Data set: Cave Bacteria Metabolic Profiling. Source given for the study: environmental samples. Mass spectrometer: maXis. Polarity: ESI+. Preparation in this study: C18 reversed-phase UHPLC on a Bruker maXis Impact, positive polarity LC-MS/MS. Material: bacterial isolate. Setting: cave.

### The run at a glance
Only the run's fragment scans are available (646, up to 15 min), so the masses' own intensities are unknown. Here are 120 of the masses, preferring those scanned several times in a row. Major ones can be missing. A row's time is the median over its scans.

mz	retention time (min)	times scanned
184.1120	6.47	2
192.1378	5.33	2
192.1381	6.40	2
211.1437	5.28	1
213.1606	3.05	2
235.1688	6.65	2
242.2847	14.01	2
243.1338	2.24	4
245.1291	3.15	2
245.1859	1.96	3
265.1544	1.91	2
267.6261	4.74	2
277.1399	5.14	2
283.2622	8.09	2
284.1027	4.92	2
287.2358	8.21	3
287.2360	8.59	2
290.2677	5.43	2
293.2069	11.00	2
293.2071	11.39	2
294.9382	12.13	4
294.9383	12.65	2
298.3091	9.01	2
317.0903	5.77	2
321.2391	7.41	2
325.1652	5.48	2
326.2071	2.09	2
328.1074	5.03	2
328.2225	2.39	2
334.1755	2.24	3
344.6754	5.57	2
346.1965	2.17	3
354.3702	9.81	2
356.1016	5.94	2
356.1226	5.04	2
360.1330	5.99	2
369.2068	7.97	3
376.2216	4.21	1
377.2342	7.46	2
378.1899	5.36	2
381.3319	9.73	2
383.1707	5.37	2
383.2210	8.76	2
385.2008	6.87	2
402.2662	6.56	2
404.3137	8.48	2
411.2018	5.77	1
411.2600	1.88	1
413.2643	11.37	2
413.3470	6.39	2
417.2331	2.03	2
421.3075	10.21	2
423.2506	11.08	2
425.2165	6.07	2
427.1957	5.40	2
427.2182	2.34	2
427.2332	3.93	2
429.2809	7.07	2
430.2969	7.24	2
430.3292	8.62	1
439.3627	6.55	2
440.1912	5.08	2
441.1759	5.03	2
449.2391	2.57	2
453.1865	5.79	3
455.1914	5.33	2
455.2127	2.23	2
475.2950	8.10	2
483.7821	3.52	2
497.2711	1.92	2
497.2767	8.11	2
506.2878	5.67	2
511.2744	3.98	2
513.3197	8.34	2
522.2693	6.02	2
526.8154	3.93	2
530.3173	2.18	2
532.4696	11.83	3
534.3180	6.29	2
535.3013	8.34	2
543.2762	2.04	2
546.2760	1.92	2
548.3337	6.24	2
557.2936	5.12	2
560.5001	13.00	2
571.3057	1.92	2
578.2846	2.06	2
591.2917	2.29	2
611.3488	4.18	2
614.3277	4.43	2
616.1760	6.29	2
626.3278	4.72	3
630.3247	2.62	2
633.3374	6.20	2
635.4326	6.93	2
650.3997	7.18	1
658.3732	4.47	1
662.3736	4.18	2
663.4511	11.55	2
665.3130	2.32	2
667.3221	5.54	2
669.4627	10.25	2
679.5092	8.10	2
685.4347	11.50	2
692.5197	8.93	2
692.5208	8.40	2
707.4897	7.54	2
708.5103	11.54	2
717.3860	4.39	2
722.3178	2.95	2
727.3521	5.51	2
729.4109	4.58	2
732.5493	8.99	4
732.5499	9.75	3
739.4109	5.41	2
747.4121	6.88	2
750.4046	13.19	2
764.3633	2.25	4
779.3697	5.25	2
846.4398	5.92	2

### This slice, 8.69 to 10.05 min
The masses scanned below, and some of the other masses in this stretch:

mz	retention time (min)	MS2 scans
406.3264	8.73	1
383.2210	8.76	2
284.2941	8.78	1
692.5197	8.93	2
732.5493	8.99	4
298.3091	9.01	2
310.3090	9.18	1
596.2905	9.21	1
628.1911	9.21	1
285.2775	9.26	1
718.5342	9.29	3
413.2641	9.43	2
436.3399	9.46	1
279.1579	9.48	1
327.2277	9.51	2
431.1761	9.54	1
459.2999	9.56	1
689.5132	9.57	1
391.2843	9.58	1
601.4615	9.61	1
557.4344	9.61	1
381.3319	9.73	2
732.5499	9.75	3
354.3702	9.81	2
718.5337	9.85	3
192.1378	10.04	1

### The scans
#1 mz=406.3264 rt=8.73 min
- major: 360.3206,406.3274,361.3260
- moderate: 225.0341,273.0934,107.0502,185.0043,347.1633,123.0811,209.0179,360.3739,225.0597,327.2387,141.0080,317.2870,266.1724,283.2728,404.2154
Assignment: Tentative composition C25H44NO3+. A better scan would help confirm this.

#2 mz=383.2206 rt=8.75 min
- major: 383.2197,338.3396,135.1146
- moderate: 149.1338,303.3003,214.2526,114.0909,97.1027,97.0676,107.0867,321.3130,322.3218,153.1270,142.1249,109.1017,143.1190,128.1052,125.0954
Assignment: Tentative composition C24H31O4+.

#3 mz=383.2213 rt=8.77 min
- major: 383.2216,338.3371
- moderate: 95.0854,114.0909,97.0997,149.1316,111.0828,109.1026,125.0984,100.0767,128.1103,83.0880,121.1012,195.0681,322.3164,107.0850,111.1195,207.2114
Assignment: Fragments with one fitting formula: 109.1026 C8H13+, 97.0997 C7H13+. No confident formula. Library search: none.

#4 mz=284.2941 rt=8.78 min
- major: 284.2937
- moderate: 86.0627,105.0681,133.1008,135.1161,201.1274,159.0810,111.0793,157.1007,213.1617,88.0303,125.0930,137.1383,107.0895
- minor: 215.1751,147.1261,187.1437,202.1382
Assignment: Tentative composition C18H38NO+.

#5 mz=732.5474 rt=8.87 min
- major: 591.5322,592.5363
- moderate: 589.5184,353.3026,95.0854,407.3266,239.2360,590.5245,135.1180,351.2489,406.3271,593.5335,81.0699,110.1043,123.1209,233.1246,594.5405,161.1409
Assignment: C40H79NO8P+; most likely C40H78NO8P as [M+H]+. No structure assigned. Confidence 0.75.
Annotated peaks: 593.5335 C34H74O5P+; 591.5322 C38H71O4+; 589.5184 C38H69O4+; 407.3266 C22H48O4P+; 353.3026 C22H41O3+; 239.2360 C16H31O+; 135.1180 C10H15+; 95.0854 C7H11+; 81.0699 C6H9+

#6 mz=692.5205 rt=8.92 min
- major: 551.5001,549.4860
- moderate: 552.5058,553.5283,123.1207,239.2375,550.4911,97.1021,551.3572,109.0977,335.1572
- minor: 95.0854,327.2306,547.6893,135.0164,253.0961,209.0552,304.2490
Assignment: [M+H]+ of PE 32:0, C37H74NO8P (rule-based lipid annotation).
Annotated peaks: 551.5001 C35H67O4+; 304.2490 C16H34NO4+; 253.0961 C13H18O3P+; 239.2375 C16H31O+; 209.0552 C7H14O5P+; 97.1021 C7H13+; 95.0854 C7H11+

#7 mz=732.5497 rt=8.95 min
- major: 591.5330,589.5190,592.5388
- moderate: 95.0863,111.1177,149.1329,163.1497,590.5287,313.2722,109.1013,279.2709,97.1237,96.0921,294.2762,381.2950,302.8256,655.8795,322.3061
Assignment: Lipid: PE 35:1 (C40H78NO8P, [M+H]+).
Annotated peaks: 591.5330 C38H71O4+; 590.5287 C34H73NO4P+; 589.5190 C38H69O4+; 313.2722 C19H37O3+; 294.2762 C19H36NO+; 279.2709 C19H35O+; 163.1497 C12H19+; 149.1329 C11H17+; 111.1177 C8H15+; 109.1013 C8H13+; 95.0863 C7H11+

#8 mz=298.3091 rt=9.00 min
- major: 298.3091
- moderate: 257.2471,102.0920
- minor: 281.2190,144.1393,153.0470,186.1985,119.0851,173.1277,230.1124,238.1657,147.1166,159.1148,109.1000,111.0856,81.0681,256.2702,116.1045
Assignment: Tentative composition C19H40NO+.

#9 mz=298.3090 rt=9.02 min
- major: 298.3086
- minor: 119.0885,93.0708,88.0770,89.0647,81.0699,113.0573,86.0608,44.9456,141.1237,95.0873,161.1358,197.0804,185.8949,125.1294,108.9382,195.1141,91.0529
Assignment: Tentative composition C19H40NO+. A better scan would help confirm this.

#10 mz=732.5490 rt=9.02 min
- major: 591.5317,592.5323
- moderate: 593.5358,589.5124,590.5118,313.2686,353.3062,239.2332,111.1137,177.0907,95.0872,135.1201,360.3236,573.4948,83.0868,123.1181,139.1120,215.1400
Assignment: Probably PE 35:1, C40H78NO8P, as [M+H]+. Confidence 0.75.
Annotated peaks: 592.5323 C37H70NO4+; 591.5317 C38H71O4+; 353.3062 C22H41O3+; 177.0907 C11H13O2+; 139.1120 C9H15O+; 123.1181 C9H15+; 95.0872 C7H11+; 83.0868 C6H11+

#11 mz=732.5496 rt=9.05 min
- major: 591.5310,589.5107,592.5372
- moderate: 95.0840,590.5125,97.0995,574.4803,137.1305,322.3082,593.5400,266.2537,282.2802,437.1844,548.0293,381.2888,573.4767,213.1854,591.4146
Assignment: Lipid: PE 35:1 (C40H78NO8P, [M+H]+).
Annotated peaks: 322.3082 C21H40NO+; 282.2802 C18H36NO+; 213.1854 C13H25O2+; 97.0995 C7H13+; 95.0840 C7H11+

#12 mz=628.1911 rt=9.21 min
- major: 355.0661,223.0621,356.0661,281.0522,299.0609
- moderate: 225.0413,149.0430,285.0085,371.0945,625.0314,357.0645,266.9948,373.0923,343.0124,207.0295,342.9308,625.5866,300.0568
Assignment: No confident formula. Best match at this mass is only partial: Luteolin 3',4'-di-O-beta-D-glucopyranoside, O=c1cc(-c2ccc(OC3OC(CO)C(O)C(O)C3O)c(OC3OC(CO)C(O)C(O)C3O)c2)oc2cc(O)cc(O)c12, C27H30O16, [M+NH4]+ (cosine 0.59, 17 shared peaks).

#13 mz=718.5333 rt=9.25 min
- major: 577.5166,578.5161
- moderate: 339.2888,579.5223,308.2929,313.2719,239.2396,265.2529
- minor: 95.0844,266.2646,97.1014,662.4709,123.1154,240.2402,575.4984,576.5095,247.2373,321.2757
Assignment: C39H77NO8P+; most likely C39H76NO8P as [M+H]+. No structure assigned. Confidence 0.96. Likely class: Glycerophospholipids.
Annotated peaks: 662.4709 C35H69NO8P+; 578.5161 C36H68NO4+; 577.5166 C37H69O4+; 576.5095 C33H71NO4P+; 339.2888 C21H39O3+; 321.2757 C21H37O2+; 313.2719 C19H37O3+; 308.2929 C20H38NO+; 265.2529 C18H33O+; 239.2396 C16H31O+; 123.1154 C9H15+; 97.1014 C7H13+; 95.0844 C7H11+

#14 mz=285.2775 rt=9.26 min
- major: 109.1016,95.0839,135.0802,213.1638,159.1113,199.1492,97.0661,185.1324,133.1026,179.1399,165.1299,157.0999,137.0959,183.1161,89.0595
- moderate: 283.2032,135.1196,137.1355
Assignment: Tentative composition C18H37O2+. Much of the strong signal is not assigned to this ion.

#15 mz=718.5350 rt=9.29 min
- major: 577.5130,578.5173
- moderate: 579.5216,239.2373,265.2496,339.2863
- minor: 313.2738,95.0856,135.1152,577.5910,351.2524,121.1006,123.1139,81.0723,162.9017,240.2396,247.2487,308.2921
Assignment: Fragments are those of a phosphatidylethanolamine. Mass fits PE 34:1, C39H76NO8P, as [M+H]+.
Annotated peaks: 351.2524 C21H35O4+; 339.2863 C21H39O3+; 313.2738 C19H37O3+; 308.2921 C20H38NO+; 239.2373 C16H31O+; 135.1152 C10H15+; 121.1006 C9H13+; 95.0856 C7H11+

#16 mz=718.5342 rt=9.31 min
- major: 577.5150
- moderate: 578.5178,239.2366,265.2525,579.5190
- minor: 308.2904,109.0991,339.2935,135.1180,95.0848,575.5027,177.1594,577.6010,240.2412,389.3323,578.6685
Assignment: Level 3: PE 34:1 | C39H76NO8P | [M+H]+.
Annotated peaks: 265.2525 C18H33O+; 239.2366 C16H31O+; 135.1180 C10H15+; 95.0848 C7H11+

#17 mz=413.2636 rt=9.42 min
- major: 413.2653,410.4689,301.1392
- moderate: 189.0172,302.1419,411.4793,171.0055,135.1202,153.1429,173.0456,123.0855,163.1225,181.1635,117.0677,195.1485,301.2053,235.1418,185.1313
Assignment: Tentative composition C24H38NaO4+. A better scan would help confirm this.

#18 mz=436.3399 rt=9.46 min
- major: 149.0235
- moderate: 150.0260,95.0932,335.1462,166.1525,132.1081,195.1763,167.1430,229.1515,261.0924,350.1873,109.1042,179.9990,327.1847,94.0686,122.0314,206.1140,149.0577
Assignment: Tentative composition C26H46NO4+. A better scan would help confirm this. Confidence 0.83.
Annotated peaks: 195.1763 C13H23O+; 167.1430 C11H19O+; 149.0235 C8H5O3+
Structure candidates for C26H42O4 [M+NH4]+, most likely first: Diisononyl phthalate, CC(C)CCCCCCOC(=O)c1ccccc1C(=O)OCCCCCCC(C)C (13%); Octyl decyl phthalate, CCCCCCCCCCOC(=O)c1ccccc1C(=O)OCCCCCCCC (5%); Dinonyl phthalate, CCCCCCCCCOC(=O)c1ccccc1C(=O)OCCCCCCCCC (5%); not listed (77%)

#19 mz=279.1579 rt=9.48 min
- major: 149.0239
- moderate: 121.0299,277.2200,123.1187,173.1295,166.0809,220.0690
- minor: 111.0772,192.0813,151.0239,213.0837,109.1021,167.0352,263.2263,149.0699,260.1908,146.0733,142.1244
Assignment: C16H23O4+; most likely C16H22O4 as [M+H]+. No structure assigned. Confidence 0.87. Likely class: Benzene and substituted derivatives.
Annotated peaks: 167.0352 C8H7O4+; 149.0239 C8H5O3+; 123.1187 C9H15+; 121.0299 C7H5O2+; 109.1021 C8H13+
Structure candidates for C16H22O4 [M+H]+, most likely first: Diisobutyl phthalate, CC(C)COC(=O)c1ccccc1C(=O)OCC(C)C (7%); Dibutyl phthalate, CCCCOC(=O)c1ccccc1C(=O)OCCCC (5%); Octyl hydrogen phthalate, CCCCCCCCOC(=O)c1ccccc1C(=O)O (5%); not listed (83%)

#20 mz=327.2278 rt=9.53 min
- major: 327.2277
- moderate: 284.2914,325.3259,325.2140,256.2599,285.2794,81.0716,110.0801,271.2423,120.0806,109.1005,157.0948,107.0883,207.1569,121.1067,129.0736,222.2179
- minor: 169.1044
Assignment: Fragments with one fitting formula: 81.0716 C6H9+. No confident formula. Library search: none.

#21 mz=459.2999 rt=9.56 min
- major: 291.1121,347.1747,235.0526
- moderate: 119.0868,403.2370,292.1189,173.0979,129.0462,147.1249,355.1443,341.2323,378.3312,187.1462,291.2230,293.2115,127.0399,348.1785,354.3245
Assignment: Composition C28H44O3P+; not identified further. A better scan would help confirm this.

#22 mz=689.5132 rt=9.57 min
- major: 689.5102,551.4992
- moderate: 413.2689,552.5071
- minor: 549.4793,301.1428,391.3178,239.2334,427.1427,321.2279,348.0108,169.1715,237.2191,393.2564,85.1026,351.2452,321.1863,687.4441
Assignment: C38H74O8P+; most likely C38H73O8P as [M+H]+. No structure assigned. A better scan would help confirm this. Confidence 0.84.
Annotated peaks: 689.5102 precursor; 413.2689 C19H42O7P+; 391.3178 C25H43O3+; 237.2191 C16H29O+; 85.1026 C6H13+
Structure candidates for C38H73O8P [M+H]+, most likely first: CCCCCCC=CCCCCCCCC(=O)OC(COC(=O)CCCCCCCCCCCCCCC)COP(=O)(O)OCCC (31%); not listed (69%)

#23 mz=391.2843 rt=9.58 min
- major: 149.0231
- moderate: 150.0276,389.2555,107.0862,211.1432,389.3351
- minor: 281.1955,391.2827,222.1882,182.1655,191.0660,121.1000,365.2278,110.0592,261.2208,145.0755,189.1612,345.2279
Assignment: [M+H]+ of C24H38O4; a weak lead is Dioctyl Phthalate, CCCCCCCCOC(=O)c1ccccc1C(=O)OCCCCCCCC or something close to it. Confidence 0.55. Likely class: Benzene and substituted derivatives.
Annotated peaks: 391.2827 precursor; 261.2208 C18H29O+; 149.0231 C8H5O3+; 121.1000 C9H13+; 107.0862 C8H11+

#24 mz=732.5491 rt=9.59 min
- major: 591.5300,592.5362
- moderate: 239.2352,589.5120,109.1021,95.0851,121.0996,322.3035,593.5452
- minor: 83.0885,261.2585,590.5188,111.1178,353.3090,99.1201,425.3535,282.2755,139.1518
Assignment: Tentative composition C40H79NO8P+. Confidence 0.78. Likely class: Glycerophospholipids.
Annotated peaks: 261.2585 C19H33+; 239.2352 C16H31O+; 121.0996 C9H13+; 111.1178 C8H15+; 109.1021 C8H13+; 95.0851 C7H11+

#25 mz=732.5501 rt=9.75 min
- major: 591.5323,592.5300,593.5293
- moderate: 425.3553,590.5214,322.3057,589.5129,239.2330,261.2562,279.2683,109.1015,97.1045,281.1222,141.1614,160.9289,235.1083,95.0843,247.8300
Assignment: PE 35:1, C40H78NO8P, [M+H]+; phosphatidylethanolamine by its class-specific fragments.
Annotated peaks: 593.5293 C34H74O5P+; 592.5300 C37H70NO4+; 591.5323 C38H71O4+; 279.2683 C19H35O+; 261.2562 C19H33+; 235.1083 C10H20O4P+; 109.1015 C8H13+; 95.0843 C7H11+

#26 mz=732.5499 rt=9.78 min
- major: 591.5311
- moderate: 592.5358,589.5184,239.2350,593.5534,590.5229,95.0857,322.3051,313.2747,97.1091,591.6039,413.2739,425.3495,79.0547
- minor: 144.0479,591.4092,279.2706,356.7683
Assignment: PE 35:1, C40H78NO8P, [M+H]+; phosphatidylethanolamine by its class-specific fragments.
Annotated peaks: 593.5534 C38H73O4+; 591.5311 C38H71O4+; 591.4092 C31H60O8P+; 590.5229 C34H73NO4P+; 589.5184 C38H69O4+; 313.2747 C19H37O3+; 279.2706 C19H35O+; 239.2350 C16H31O+; 95.0857 C7H11+; 79.0547 C6H7+

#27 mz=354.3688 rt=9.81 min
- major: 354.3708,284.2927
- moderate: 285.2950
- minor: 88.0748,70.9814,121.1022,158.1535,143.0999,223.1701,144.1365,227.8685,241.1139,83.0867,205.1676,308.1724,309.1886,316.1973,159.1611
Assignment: C23H48NO+; most likely C23H47NO as [M+H]+. No structure assigned. A better scan would help confirm this. Confidence 0.82.
Annotated peaks: 354.3708 precursor; 284.2927 C18H38NO+; 158.1535 C9H20NO+; 144.1365 C8H18NO+; 121.1022 C9H13+; 88.0748 C4H10NO+; 83.0867 C6H11+

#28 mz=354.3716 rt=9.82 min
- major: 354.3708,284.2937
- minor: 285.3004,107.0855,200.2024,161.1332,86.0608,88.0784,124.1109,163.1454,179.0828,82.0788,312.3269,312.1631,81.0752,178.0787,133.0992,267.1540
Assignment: C23H48NO+; most likely C23H47NO as [M+H]+. No structure assigned. Confidence 0.95.
Annotated peaks: 354.3708 precursor; 312.3269 C20H42NO+; 284.2937 C18H38NO+; 200.2024 C12H26NO+; 124.1109 C8H14N+; 107.0855 C8H11+; 86.0608 C4H8NO+
Structure candidates for C23H47NO [M+H]+, most likely first: amylamine-C18:0, CCCCCCCCCCCCCCCCCC(=O)NCCCCC (8%); N-(3-methylbutyl)octadecanamide, CCCCCCCCCCCCCCCCCC(=O)NCCC(C)C (8%); N-undecyldodecanamide, CCCCCCCCCCCNC(=O)CCCCCCCCCCC (3%); not listed (81%)

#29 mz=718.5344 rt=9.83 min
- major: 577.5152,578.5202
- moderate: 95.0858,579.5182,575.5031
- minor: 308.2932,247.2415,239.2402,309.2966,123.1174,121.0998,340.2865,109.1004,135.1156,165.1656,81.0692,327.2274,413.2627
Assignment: Lipid: PE 34:1 (C39H76NO8P, [M+H]+).
Annotated peaks: 575.5031 C37H67O4+; 413.2627 C19H42O7P+; 340.2865 C20H38NO3+; 308.2932 C20H38NO+; 247.2415 C18H31+; 165.1656 C12H21+; 135.1156 C10H15+; 123.1174 C9H15+; 121.0998 C9H13+; 109.1004 C8H13+; 95.0858 C7H11+; 81.0692 C6H9+

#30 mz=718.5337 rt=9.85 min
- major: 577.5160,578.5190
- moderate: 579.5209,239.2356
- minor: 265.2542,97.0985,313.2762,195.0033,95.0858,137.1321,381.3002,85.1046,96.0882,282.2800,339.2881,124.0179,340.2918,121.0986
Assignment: PE 34:1, C39H76NO8P, [M+H]+; phosphatidylethanolamine by its class-specific fragments.
Annotated peaks: 577.5160 C37H69O4+; 381.3002 C23H41O4+; 313.2762 C19H37O3+; 282.2800 C18H36NO+; 265.2542 C18H33O+; 239.2356 C16H31O+; 195.0033 C5H8O6P+; 137.1321 C10H17+; 95.0858 C7H11+

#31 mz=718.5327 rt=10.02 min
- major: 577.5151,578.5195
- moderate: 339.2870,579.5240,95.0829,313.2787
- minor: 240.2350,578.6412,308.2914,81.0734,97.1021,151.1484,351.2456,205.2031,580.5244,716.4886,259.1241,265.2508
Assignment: Composition C39H77NO8P+; not identified further. Confidence 0.97. Likely class: Glycerophospholipids.
Annotated peaks: 339.2870 C21H39O3+; 308.2914 C20H38NO+; 265.2508 C18H33O+; 240.2350 C15H30NO+; 151.1484 C11H19+; 97.1021 C7H13+

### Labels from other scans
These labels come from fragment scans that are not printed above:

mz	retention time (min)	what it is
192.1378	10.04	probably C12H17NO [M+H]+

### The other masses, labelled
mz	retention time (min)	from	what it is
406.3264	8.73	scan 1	tentatively C25H44NO3+
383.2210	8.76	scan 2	tentatively C24H31O4+
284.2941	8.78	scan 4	tentatively C18H38NO+
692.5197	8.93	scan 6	PE 32:0, C37H74NO8P [M+H]+
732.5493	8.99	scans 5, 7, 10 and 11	PE 35:1, C40H78NO8P [M+H]+
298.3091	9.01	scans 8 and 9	tentatively C19H40NO+
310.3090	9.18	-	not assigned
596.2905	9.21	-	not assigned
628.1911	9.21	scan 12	not assigned
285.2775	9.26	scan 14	tentatively C18H37O2+ (the spectrum may be mixed)
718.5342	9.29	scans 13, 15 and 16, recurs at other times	PE 34:1, C39H76NO8P [M+H]+ (perhaps background, or a peak's tail)
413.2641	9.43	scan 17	tentatively C24H38NaO4+
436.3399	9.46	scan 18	tentatively C26H46NO4+
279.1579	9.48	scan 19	probably C16H22O4 [M+H]+
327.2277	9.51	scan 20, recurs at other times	not assigned (perhaps background, or a peak's tail)
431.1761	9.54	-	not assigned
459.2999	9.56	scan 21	probably C28H44O3P+
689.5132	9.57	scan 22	probably C38H73O8P [M+H]+
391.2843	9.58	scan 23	tentatively Dioctyl Phthalate or an isomer, C24H38O4 [M+H]+, usually a lab contaminant
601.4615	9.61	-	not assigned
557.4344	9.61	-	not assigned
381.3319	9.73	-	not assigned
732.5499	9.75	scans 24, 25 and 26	PE 35:1, C40H78NO8P [M+H]+
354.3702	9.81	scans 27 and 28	probably C23H47NO [M+H]+
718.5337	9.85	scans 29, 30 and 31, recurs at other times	PE 34:1, C39H76NO8P [M+H]+ (perhaps background, or a peak's tail)